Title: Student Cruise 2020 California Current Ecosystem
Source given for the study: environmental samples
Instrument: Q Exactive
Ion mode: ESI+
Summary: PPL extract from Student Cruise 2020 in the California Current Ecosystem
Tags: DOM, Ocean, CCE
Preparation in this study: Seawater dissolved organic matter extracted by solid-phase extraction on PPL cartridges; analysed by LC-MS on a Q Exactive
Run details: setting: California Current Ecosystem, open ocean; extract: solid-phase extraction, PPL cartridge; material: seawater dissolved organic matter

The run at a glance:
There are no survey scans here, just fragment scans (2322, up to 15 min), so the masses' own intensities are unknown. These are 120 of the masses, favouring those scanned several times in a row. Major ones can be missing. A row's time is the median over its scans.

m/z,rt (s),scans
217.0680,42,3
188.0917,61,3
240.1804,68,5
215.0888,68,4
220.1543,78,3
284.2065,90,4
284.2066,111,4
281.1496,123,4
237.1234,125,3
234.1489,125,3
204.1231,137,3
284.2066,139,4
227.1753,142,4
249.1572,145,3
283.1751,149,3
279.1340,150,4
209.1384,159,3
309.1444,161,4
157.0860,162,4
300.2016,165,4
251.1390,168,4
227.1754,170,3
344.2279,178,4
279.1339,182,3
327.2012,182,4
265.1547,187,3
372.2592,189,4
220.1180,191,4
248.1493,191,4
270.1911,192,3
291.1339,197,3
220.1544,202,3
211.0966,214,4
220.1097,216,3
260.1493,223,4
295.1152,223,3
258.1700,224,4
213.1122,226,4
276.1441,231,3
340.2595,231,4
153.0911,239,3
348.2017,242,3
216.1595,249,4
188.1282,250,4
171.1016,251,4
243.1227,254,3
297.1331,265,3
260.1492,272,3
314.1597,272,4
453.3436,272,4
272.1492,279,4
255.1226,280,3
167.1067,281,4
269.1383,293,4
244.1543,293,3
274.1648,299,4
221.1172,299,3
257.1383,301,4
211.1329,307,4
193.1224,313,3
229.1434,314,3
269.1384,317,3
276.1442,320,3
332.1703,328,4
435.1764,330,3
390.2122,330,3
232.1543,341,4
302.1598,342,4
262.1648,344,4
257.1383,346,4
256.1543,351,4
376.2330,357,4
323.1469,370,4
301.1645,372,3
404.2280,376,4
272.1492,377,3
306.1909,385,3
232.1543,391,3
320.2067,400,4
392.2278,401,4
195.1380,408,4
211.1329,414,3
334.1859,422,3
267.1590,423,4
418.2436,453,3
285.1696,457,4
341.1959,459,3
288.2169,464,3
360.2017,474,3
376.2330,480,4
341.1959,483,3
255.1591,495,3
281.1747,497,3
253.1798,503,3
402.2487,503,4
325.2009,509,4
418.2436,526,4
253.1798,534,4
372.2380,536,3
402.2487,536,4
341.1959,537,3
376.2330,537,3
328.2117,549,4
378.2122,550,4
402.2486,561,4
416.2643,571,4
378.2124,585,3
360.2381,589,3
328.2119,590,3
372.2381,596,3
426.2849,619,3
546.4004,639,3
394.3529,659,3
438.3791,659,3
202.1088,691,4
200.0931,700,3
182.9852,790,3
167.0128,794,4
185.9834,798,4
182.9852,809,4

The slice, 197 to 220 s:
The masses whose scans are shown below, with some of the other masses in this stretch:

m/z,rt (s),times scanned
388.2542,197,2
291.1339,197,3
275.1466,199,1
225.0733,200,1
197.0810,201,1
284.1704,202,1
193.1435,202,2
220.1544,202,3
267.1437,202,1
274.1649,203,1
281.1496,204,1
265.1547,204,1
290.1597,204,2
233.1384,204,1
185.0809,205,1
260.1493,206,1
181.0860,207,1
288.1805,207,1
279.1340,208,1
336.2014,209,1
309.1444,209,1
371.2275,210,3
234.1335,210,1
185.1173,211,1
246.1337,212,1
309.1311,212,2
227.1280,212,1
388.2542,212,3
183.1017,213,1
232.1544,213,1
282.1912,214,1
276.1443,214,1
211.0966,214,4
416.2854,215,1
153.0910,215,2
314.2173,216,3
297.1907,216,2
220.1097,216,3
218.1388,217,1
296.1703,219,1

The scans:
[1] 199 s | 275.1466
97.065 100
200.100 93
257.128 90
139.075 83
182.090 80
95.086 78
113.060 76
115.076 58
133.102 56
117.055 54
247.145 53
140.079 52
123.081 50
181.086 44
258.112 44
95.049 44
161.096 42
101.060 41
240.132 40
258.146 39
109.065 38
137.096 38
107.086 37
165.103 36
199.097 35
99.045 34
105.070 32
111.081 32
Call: Low-mass fragments fit 165.103 C9H13N2O+, 161.096 C11H13O+, 133.102 C10H13+, 111.081 C7H11O+, 109.065 C7H9O+, 107.086 C8H11+, 105.070 C8H9+, 97.065 C6H9O+, 95.086 C7H11+, 95.049 C6H7O+. No confident formula. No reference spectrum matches.

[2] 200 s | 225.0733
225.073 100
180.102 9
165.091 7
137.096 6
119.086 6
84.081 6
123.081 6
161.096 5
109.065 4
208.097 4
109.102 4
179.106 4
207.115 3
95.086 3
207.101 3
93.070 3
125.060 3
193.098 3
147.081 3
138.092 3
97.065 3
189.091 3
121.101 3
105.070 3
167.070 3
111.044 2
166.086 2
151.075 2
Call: Low-mass fragments fit 125.060 C7H9O2+, 111.044 C6H7O2+, 109.065 C7H9O+, 97.065 C6H9O+, 95.086 C7H11+, 93.070 C7H9+. No confident formula. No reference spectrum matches.

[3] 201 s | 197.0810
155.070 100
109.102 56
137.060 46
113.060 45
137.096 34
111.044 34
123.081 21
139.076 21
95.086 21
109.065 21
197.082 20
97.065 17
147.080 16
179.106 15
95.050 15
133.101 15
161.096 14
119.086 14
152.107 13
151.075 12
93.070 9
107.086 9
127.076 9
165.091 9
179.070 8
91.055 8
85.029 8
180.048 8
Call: Ion formula C10H13O4+; adduct and structure open.
Assigned peaks: 197.082 = C10H13O4+ (precursor); 179.070 = C10H11O3+ loss of H2O; 155.070 = C8H11O3+ loss of C2H2O; 151.075 = C9H11O2+ loss of CH2O2; 139.076 = C8H11O2+ loss of C2H2O2; 137.060 = C8H9O2+ loss of C2H4O2; 127.076 = C7H11O2+ loss of C3H2O2; 119.086 = C9H11+ loss of CH2O4; 113.060 = C6H9O2+ loss of C4H4O2; 111.044 = C6H7O2+ loss of C4H6O2; 109.102 = C8H13+ loss of C2O4; 109.065 = C7H9O+ loss of C3H4O3; 107.086 = C8H11+ loss of C2H2O4; 97.065 = C6H9O+; 95.086 = C7H11+; 95.050 = C6H7O+; 93.070 = C7H9+; 91.055 = C7H7+; 85.029 = C4H5O2+

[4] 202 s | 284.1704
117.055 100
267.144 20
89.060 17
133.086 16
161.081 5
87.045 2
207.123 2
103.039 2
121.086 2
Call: Tentatively COC(=O)COCCOCCOCCOCCO (C11H22O7, [M+NH4]+). Class: Carboxylic acids and derivatives.
Assigned peaks: 267.144 = C11H23O7+ loss of NH3; 133.086 = C6H13O3+; 117.055 = C5H9O3+; 89.060 = C4H9O2+
Ranked candidates for C11H22O7 [M+NH4]+: 0.69 COC(=O)COCCOCCOCCOCCO; 0.31 something else

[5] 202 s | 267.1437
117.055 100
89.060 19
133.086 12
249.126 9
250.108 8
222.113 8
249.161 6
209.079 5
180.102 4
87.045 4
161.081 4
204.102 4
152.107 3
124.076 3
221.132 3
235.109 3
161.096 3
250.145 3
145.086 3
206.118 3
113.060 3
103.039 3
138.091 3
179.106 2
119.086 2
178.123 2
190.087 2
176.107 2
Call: Elutes with scan 4, and together they fit one molecule, C11H22O7, as [M+NH4]+ there and [M+H]+ here. That would make the ion C11H23O7+.
Assigned peaks: 133.086 = C6H13O3+; 117.055 = C5H9O3+; 89.060 = C4H9O2+
Ranked candidates for C11H22O7 [M+H]+: 0.22 COC(=O)COCCOCCOCCOCCO; 0.78 something else

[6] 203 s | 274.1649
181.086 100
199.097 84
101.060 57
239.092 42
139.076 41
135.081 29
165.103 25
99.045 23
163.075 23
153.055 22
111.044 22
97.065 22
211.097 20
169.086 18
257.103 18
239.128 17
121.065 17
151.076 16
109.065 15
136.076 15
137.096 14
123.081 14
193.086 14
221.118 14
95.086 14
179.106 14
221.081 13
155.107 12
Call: Ion C13H24NO5+, likely [M+NH4]+ of C13H20O5; structure open.
Assigned peaks: 239.128 = C13H19O4+ loss of H2O + NH3; 221.118 = C13H17O3+ loss of 2 H2O + NH3; 211.097 = C11H15O4+; 199.097 = C10H15O4+ loss of C3H9NO; 193.086 = C11H13O3+; 181.086 = C10H13O3+; 179.106 = C11H15O2+; 169.086 = C9H13O3+; 163.075 = C10H11O2+; 155.107 = C9H15O2+; 139.076 = C8H11O2+; 135.081 = C9H11O+; 121.065 = C8H9O+; 111.044 = C6H7O2+; 109.065 = C7H9O+; 101.060 = C5H9O2+; 99.045 = C5H7O2+; 97.065 = C6H9O+; 95.086 = C7H11+

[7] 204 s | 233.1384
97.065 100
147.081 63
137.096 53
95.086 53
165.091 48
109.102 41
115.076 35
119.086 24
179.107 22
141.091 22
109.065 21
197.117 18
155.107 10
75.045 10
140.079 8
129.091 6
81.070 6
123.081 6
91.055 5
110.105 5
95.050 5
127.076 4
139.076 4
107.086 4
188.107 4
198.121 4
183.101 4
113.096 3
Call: Ion C11H21O5+, likely [M+H]+ of C11H20O5; structure open.
Assigned peaks: 197.117 = C11H17O3+ loss of 2 H2O; 179.107 = C11H15O2+ loss of 3 H2O; 165.091 = C10H13O2+; 155.107 = C9H15O2+ loss of C2H6O3; 147.081 = C10H11O+; 141.091 = C8H13O2+ loss of C3H8O3; 139.076 = C8H11O2+; 129.091 = C7H13O2+; 127.076 = C7H11O2+; 119.086 = C9H11+; 115.076 = C6H11O2+; 109.102 = C8H13+; 109.065 = C7H9O+; 107.086 = C8H11+; 97.065 = C6H9O+; 95.086 = C7H11+; 95.050 = C6H7O+; 91.055 = C7H7+; 81.070 = C6H9+; 75.045 = C3H7O2+

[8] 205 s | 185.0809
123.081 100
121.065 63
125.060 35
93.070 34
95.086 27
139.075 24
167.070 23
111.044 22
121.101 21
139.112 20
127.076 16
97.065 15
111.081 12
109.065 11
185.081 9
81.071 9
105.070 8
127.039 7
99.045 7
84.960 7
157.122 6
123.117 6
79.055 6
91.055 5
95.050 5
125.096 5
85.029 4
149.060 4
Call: Ion formula C9H13O4+; adduct and structure open.
Assigned peaks: 185.081 = C9H13O4+ (precursor); 167.070 = C9H11O3+ loss of H2O; 149.060 = C9H9O2+ loss of 2 H2O; 139.075 = C8H11O2+ loss of CH2O2; 127.076 = C7H11O2+ loss of C2H2O2; 127.039 = C6H7O3+ loss of C3H6O; 125.060 = C7H9O2+ loss of C2H4O2; 121.065 = C8H9O+ loss of CH2O2 + H2O; 111.081 = C7H11O+ loss of C2H2O3; 111.044 = C6H7O2+ loss of C3H6O2; 109.065 = C7H9O+ loss of C2H4O3; 105.070 = C8H9+ loss of CH4O4; 99.045 = C5H7O2+ loss of C4H6O2; 97.065 = C6H9O+ loss of C3H4O3; 95.086 = C7H11+ loss of C2H2O4; 95.050 = C6H7O+ loss of C3H6O3; 93.070 = C7H9+ loss of C2H4O4; 91.055 = C7H7+ loss of C2H6O4; 85.029 = C4H5O2+; 81.071 = C6H9+; 79.055 = C6H7+

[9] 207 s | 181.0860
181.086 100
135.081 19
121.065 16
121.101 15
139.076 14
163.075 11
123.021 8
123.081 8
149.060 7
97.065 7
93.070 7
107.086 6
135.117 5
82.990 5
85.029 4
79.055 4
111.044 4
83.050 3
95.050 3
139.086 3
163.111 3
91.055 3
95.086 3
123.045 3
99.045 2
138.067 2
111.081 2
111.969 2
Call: Ion formula C10H13O3+; adduct and structure open.
Assigned peaks: 181.086 = C10H13O3+ (precursor); 163.075 = C10H11O2+ loss of H2O; 149.060 = C9H9O2+ loss of CH4O; 139.076 = C8H11O2+ loss of C2H2O; 138.067 = C8H10O2+•; 135.081 = C9H11O+ loss of CH2O2; 123.045 = C7H7O2+ loss of C3H6O; 121.065 = C8H9O+ loss of C2H4O2; 111.081 = C7H11O+ loss of C3H2O2; 111.044 = C6H7O2+ loss of C4H6O; 107.086 = C8H11+ loss of C2H2O3; 99.045 = C5H7O2+ loss of C5H6O; 97.065 = C6H9O+ loss of C4H4O2; 95.086 = C7H11+ loss of C3H2O3; 95.050 = C6H7O+ loss of C4H6O2; 93.070 = C7H9+ loss of C3H4O3; 91.055 = C7H7+ loss of C3H6O3; 85.029 = C4H5O2+ loss of C6H8O; 83.050 = C5H7O+ loss of C5H6O2; 79.055 = C6H7+

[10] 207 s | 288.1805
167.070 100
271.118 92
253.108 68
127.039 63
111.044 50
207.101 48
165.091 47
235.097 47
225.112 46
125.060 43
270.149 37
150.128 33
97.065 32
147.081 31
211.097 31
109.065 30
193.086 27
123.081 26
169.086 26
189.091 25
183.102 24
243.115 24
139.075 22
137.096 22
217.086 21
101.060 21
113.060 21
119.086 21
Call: Tentative composition C14H26NO5+.
Assigned peaks: 211.097 = C11H15O4+; 207.101 = C12H15O3+; 193.086 = C11H13O3+; 189.091 = C12H13O2+; 183.102 = C10H15O3+; 169.086 = C9H13O3+; 150.128 = C10H16N+; 147.081 = C10H11O+; 139.075 = C8H11O2+; 127.039 = C6H7O3+; 125.060 = C7H9O2+; 119.086 = C9H11+; 113.060 = C6H9O2+; 111.044 = C6H7O2+; 109.065 = C7H9O+; 101.060 = C5H9O2+; 97.065 = C6H9O+

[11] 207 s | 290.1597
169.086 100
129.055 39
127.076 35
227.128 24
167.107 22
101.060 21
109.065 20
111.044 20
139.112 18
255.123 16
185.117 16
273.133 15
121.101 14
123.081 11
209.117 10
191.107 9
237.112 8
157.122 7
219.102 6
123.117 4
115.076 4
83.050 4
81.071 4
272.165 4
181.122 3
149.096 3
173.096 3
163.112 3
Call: Ion C13H24NO6+, likely [M+NH4]+ of C13H20O6; structure open.
Assigned peaks: 273.133 = C13H21O6+ loss of NH3; 255.123 = C13H19O5+ loss of H2O + NH3; 227.128 = C12H19O4+ loss of CH5NO2; 219.102 = C13H15O3+; 209.117 = C12H17O3+; 191.107 = C12H15O2+; 185.117 = C10H17O3+; 169.086 = C9H13O3+; 167.107 = C10H15O2+; 157.122 = C9H17O2+; 139.112 = C9H15O+; 129.055 = C6H9O3+; 127.076 = C7H11O2+; 123.117 = C9H15+; 115.076 = C6H11O2+; 111.044 = C6H7O2+; 109.065 = C7H9O+; 101.060 = C5H9O2+; 83.050 = C5H7O+
Ranked candidates for C13H20O6 [M+NH4]+: 0.18 6,8-dioxotridecanedioic acid, O=C(O)CCCCC(=O)CC(=O)CCCCC(=O)O; 0.82 something else

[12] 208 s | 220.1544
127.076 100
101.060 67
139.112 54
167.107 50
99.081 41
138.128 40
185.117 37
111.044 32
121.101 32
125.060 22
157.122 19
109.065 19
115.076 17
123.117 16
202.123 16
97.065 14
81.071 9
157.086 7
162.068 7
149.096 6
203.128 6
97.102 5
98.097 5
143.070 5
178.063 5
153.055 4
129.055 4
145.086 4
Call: Ion formula C10H22NO4+; adduct and structure open.
Assigned peaks: 185.117 = C10H17O3+ loss of H2O + NH3; 167.107 = C10H15O2+ loss of 2 H2O + NH3; 157.122 = C9H17O2+ loss of CH5NO2; 157.086 = C8H13O3+; 149.096 = C10H13O+; 145.086 = C7H13O3+ loss of C3H9NO; 143.070 = C7H11O3+; 139.112 = C9H15O+; 127.076 = C7H11O2+; 125.060 = C7H9O2+; 123.117 = C9H15+; 115.076 = C6H11O2+; 111.044 = C6H7O2+; 109.065 = C7H9O+; 101.060 = C5H9O2+; 99.081 = C6H11O+; 97.102 = C7H13+; 97.065 = C6H9O+; 81.071 = C6H9+

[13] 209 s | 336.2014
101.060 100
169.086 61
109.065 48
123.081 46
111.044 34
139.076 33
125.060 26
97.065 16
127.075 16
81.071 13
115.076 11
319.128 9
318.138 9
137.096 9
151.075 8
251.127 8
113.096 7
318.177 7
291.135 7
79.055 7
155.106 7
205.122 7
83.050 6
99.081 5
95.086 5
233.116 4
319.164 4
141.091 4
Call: Ion C15H30NO7+, likely [M+NH4]+ of C15H26O7; structure open.
Assigned peaks: 205.122 = C13H17O2+; 169.086 = C9H13O3+; 155.106 = C9H15O2+; 151.075 = C9H11O2+; 141.091 = C8H13O2+; 139.076 = C8H11O2+; 127.075 = C7H11O2+; 125.060 = C7H9O2+; 115.076 = C6H11O2+; 113.096 = C7H13O+; 111.044 = C6H7O2+; 109.065 = C7H9O+; 101.060 = C5H9O2+; 99.081 = C6H11O+; 97.065 = C6H9O+; 95.086 = C7H11+; 83.050 = C5H7O+; 81.071 = C6H9+; 79.055 = C6H7+

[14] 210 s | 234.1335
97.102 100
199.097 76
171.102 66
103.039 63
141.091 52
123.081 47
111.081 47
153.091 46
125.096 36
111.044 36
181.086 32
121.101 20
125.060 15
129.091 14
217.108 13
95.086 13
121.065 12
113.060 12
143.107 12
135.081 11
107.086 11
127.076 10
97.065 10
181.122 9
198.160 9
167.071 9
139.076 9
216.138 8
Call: Ion C10H20NO5+, likely [M+NH4]+ of C10H16O5; structure open.
Assigned peaks: 217.108 = C10H17O5+ loss of NH3; 199.097 = C10H15O4+ loss of H2O + NH3; 181.086 = C10H13O3+ loss of 2 H2O + NH3; 171.102 = C9H15O3+ loss of CH5NO2; 167.071 = C9H11O3+; 153.091 = C9H13O2+; 143.107 = C8H15O2+ loss of C2H5NO3; 141.091 = C8H13O2+ loss of C2H7NO3; 139.076 = C8H11O2+; 135.081 = C9H11O+; 129.091 = C7H13O2+; 127.076 = C7H11O2+; 125.096 = C8H13O+; 125.060 = C7H9O2+; 121.065 = C8H9O+; 113.060 = C6H9O2+; 111.081 = C7H11O+; 111.044 = C6H7O2+; 107.086 = C8H11+; 103.039 = C4H7O3+; 97.102 = C7H13+; 97.065 = C6H9O+; 95.086 = C7H11+

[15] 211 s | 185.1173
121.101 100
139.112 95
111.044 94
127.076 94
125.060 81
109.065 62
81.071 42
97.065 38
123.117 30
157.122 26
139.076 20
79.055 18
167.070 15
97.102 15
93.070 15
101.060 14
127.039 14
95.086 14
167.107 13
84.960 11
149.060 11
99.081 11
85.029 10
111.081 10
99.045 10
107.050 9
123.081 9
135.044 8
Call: Ion formula C10H17O3+; adduct and structure open.
Assigned peaks: 167.107 = C10H15O2+ loss of H2O; 157.122 = C9H17O2+ loss of CO; 139.112 = C9H15O+ loss of CH2O2; 139.076 = C8H11O2+ loss of C2H6O; 127.076 = C7H11O2+ loss of C3H6O; 127.039 = C6H7O3+ loss of C4H10; 125.060 = C7H9O2+ loss of C3H8O; 123.117 = C9H15+ loss of CH2O3; 111.081 = C7H11O+ loss of C3H6O2; 111.044 = C6H7O2+ loss of C4H10O; 109.065 = C7H9O+ loss of C3H8O2; 107.050 = C7H7O+; 101.060 = C5H9O2+ loss of C5H8O; 99.081 = C6H11O+ loss of C4H6O2; 99.045 = C5H7O2+ loss of C5H10O; 97.102 = C7H13+ loss of C3H4O3; 97.065 = C6H9O+ loss of C4H8O2; 95.086 = C7H11+ loss of C3H6O3; 93.070 = C7H9+ loss of C3H8O3; 85.029 = C4H5O2+; 81.071 = C6H9+; 79.055 = C6H7+

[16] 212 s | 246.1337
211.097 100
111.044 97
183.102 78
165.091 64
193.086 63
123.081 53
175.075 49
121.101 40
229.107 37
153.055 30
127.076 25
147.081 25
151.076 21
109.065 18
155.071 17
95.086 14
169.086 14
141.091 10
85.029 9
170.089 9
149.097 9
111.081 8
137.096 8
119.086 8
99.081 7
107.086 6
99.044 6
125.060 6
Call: Ion C11H20NO5+, likely [M+NH4]+ of C11H16O5; structure open.
Assigned peaks: 229.107 = C11H17O5+ loss of NH3; 211.097 = C11H15O4+ loss of H2O + NH3; 193.086 = C11H13O3+ loss of 2 H2O + NH3; 183.102 = C10H15O3+ loss of CH5NO2; 175.075 = C11H11O2+; 169.086 = C9H13O3+ loss of C2H7NO2; 165.091 = C10H13O2+; 155.071 = C8H11O3+ loss of C3H9NO2; 153.055 = C8H9O3+; 151.076 = C9H11O2+; 149.097 = C10H13O+; 147.081 = C10H11O+; 141.091 = C8H13O2+; 127.076 = C7H11O2+; 125.060 = C7H9O2+; 119.086 = C9H11+; 111.081 = C7H11O+; 111.044 = C6H7O2+; 109.065 = C7H9O+; 107.086 = C8H11+; 99.081 = C6H11O+; 99.044 = C5H7O2+; 95.086 = C7H11+; 85.029 = C4H5O2+

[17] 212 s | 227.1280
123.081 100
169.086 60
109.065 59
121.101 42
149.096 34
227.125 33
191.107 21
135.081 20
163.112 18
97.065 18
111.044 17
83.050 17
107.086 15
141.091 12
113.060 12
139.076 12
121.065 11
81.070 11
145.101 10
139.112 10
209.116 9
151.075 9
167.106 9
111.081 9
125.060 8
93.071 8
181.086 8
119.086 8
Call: Ion C12H19O4+, likely [M+H]+ of C12H18O4; structure open.
Assigned peaks: 191.107 = C12H15O2+ loss of 2 H2O; 181.086 = C10H13O3+ loss of C2H6O; 169.086 = C9H13O3+ loss of C3H6O; 167.106 = C10H15O2+ loss of C2H4O2; 163.112 = C11H15O+ loss of CH2O2 + H2O; 151.075 = C9H11O2+ loss of C3H8O2; 149.096 = C10H13O+ loss of C2H6O3; 145.101 = C11H13+; 141.091 = C8H13O2+ loss of C4H6O2; 139.112 = C9H15O+ loss of C3H4O3; 139.076 = C8H11O2+ loss of C4H8O2; 135.081 = C9H11O+ loss of C3H8O3; 125.060 = C7H9O2+; 121.065 = C8H9O+; 119.086 = C9H11+; 113.060 = C6H9O2+; 111.081 = C7H11O+; 111.044 = C6H7O2+; 109.065 = C7H9O+; 107.086 = C8H11+; 97.065 = C6H9O+; 93.071 = C7H9+; 83.050 = C5H7O+; 81.070 = C6H9+

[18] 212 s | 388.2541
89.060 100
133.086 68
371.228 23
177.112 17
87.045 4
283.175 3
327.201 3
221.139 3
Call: Best structure, with high confidence: Octaethylene glycol, OCCOCCOCCOCCOCCOCCOCCOCCO (C16H34O9, [M+NH4]+). Class: Organooxygen compounds.
Assigned peaks: 177.112 = C8H17O4+ (*CCOCCOCCOCCO); 133.086 = C6H13O3+ (*CCOCCOCCO); 89.060 = C4H9O2+ (*CCOCCO)
Ranked candidates for C16H34O9 [M+NH4]+: 0.91 Octaethylene glycol, OCCOCCOCCOCCOCCOCCOCCOCCO; 0.09 something else

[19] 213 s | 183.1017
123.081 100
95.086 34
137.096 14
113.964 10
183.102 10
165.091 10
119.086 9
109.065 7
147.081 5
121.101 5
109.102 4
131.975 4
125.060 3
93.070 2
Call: Ion formula C10H15O3+; adduct and structure open.
Assigned peaks: 183.102 = C10H15O3+ (precursor); 165.091 = C10H13O2+ loss of H2O; 147.081 = C10H11O+ loss of 2 H2O; 119.086 = C9H11+ loss of CH2O2 + H2O; 109.065 = C7H9O+ loss of C3H6O2; 95.086 = C7H11+ loss of C3H4O3

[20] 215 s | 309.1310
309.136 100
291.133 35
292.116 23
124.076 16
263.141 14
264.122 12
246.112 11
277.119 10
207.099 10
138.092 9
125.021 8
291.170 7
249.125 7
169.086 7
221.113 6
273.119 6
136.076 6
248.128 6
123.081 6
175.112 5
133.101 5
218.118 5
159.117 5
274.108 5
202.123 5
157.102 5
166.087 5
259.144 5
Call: Low-mass fragments fit 166.087 C9H12NO2+, 159.117 C12H15+, 157.102 C12H13+, 138.092 C8H12NO+, 136.076 C8H10NO+, 133.101 C10H13+, 124.076 C7H10NO+. No confident formula. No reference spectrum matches.

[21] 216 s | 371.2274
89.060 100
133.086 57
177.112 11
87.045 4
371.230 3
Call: Elutes with scan 18, and together they fit one molecule, C16H34O9, as [M+NH4]+ there and [M+H]+ here. The ion is then C16H35O9+.
Assigned peaks: 371.230 = C16H35O9+ (precursor); 177.112 = C8H17O4+; 133.086 = C6H13O3+; 89.060 = C4H9O2+; 87.045 = C4H7O2+

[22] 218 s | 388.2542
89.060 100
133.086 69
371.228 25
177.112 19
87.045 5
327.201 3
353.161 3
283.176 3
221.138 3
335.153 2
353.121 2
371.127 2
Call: Best structure, with high confidence: Octaethylene glycol, OCCOCCOCCOCCOCCOCCOCCOCCO (C16H34O9, [M+NH4]+). Class: Organooxygen compounds.
Assigned peaks: 177.112 = C8H17O4+ (*CCOCCOCCOCCO); 133.086 = C6H13O3+ (*CCOCCOCCO); 89.060 = C4H9O2+ (*CCOCCO); 87.045 = C4H7O2+
Ranked candidates for C16H34O9 [M+NH4]+: 0.90 Octaethylene glycol, OCCOCCOCCOCCOCCOCCOCCOCCO; 0.10 something else

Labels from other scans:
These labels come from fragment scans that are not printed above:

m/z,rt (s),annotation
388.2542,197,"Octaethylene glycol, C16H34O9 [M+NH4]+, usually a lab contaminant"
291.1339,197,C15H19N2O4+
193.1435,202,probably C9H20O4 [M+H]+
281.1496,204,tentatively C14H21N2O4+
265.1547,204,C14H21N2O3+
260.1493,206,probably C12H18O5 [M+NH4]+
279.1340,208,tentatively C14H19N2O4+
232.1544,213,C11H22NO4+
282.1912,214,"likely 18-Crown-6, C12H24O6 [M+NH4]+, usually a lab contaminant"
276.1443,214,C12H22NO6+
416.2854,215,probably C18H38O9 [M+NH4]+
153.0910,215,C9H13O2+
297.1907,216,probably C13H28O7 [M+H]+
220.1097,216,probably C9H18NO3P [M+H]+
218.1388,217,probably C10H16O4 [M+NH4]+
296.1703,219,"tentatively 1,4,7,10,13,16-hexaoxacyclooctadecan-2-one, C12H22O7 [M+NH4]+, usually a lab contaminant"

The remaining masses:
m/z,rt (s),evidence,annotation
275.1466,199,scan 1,unknown
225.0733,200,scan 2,unknown
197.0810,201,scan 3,C10H13O4+
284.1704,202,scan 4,"tentatively COC(=O)COCCOCCOCCOCCO, C11H22O7 [M+NH4]+, usually a lab contaminant"
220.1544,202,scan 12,C10H22NO4+
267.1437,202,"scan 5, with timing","probably [M+H]+ of the molecule that gives 284.1704 (tentatively COC(=O)COCCOCCOCCOCCO), usually a lab contaminant"
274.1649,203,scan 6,probably C13H20O5 [M+NH4]+
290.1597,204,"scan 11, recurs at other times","probably C13H20O6 [M+NH4]+ (perhaps background, or a peak's tail)"
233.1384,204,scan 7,probably C11H20O5 [M+H]+
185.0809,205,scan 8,C9H13O4+
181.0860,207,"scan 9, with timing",probably [M+H-2H2O]+ of the molecule that gives 234.1335 (C10H16O5)
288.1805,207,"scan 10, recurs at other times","tentatively C14H26NO5+ (perhaps background, or a peak's tail)"
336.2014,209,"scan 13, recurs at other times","probably C15H26O7 [M+NH4]+ (perhaps background, or a peak's tail)"
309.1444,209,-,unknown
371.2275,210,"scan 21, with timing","probably [M+H]+ of the molecule that gives 388.2542 (Octaethylene glycol), usually a lab contaminant"
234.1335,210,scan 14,probably C10H16O5 [M+NH4]+
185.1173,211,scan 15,C10H17O3+
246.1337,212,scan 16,probably C11H16O5 [M+NH4]+
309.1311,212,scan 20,unknown
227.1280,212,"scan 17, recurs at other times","probably C12H18O4 [M+H]+ (perhaps background, or a peak's tail)"
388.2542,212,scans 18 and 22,"Octaethylene glycol, C16H34O9 [M+NH4]+, usually a lab contaminant"
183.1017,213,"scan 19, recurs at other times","C10H15O3+ (perhaps background, or a peak's tail)"
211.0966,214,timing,probably [M+H-H2O]+ of the molecule that gives 246.1337 (C11H16O5)
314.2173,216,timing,probably [M+NH4]+ of the molecule that gives 297.1907 (C13H28O7)

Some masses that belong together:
- At 202 s, 2 masses probably come from one molecule, tentatively COC(=O)COCCOCCOCCOCCO (C11H22O7), usually a lab contaminant: 284.1704 [M+NH4]+ and 267.1437 [M+H]+.
- At 210 s, 2 masses probably come from one molecule, C10H16O5: 234.1335 [M+NH4]+ and 181.0860 [M+H-2H2O]+.
- At 212 s, 2 masses probably come from one molecule, C11H16O5: 246.1337 [M+NH4]+ and 211.0966 [M+H-H2O]+.
- At 212 s, 2 masses probably come from one molecule, Octaethylene glycol (C16H34O9), usually a lab contaminant: 388.2542 [M+NH4]+ and 371.2275 [M+H]+.
- At 216 s, 2 masses probably come from one molecule, C13H28O7: 297.1907 [M+H]+ and 314.2173 [M+NH4]+.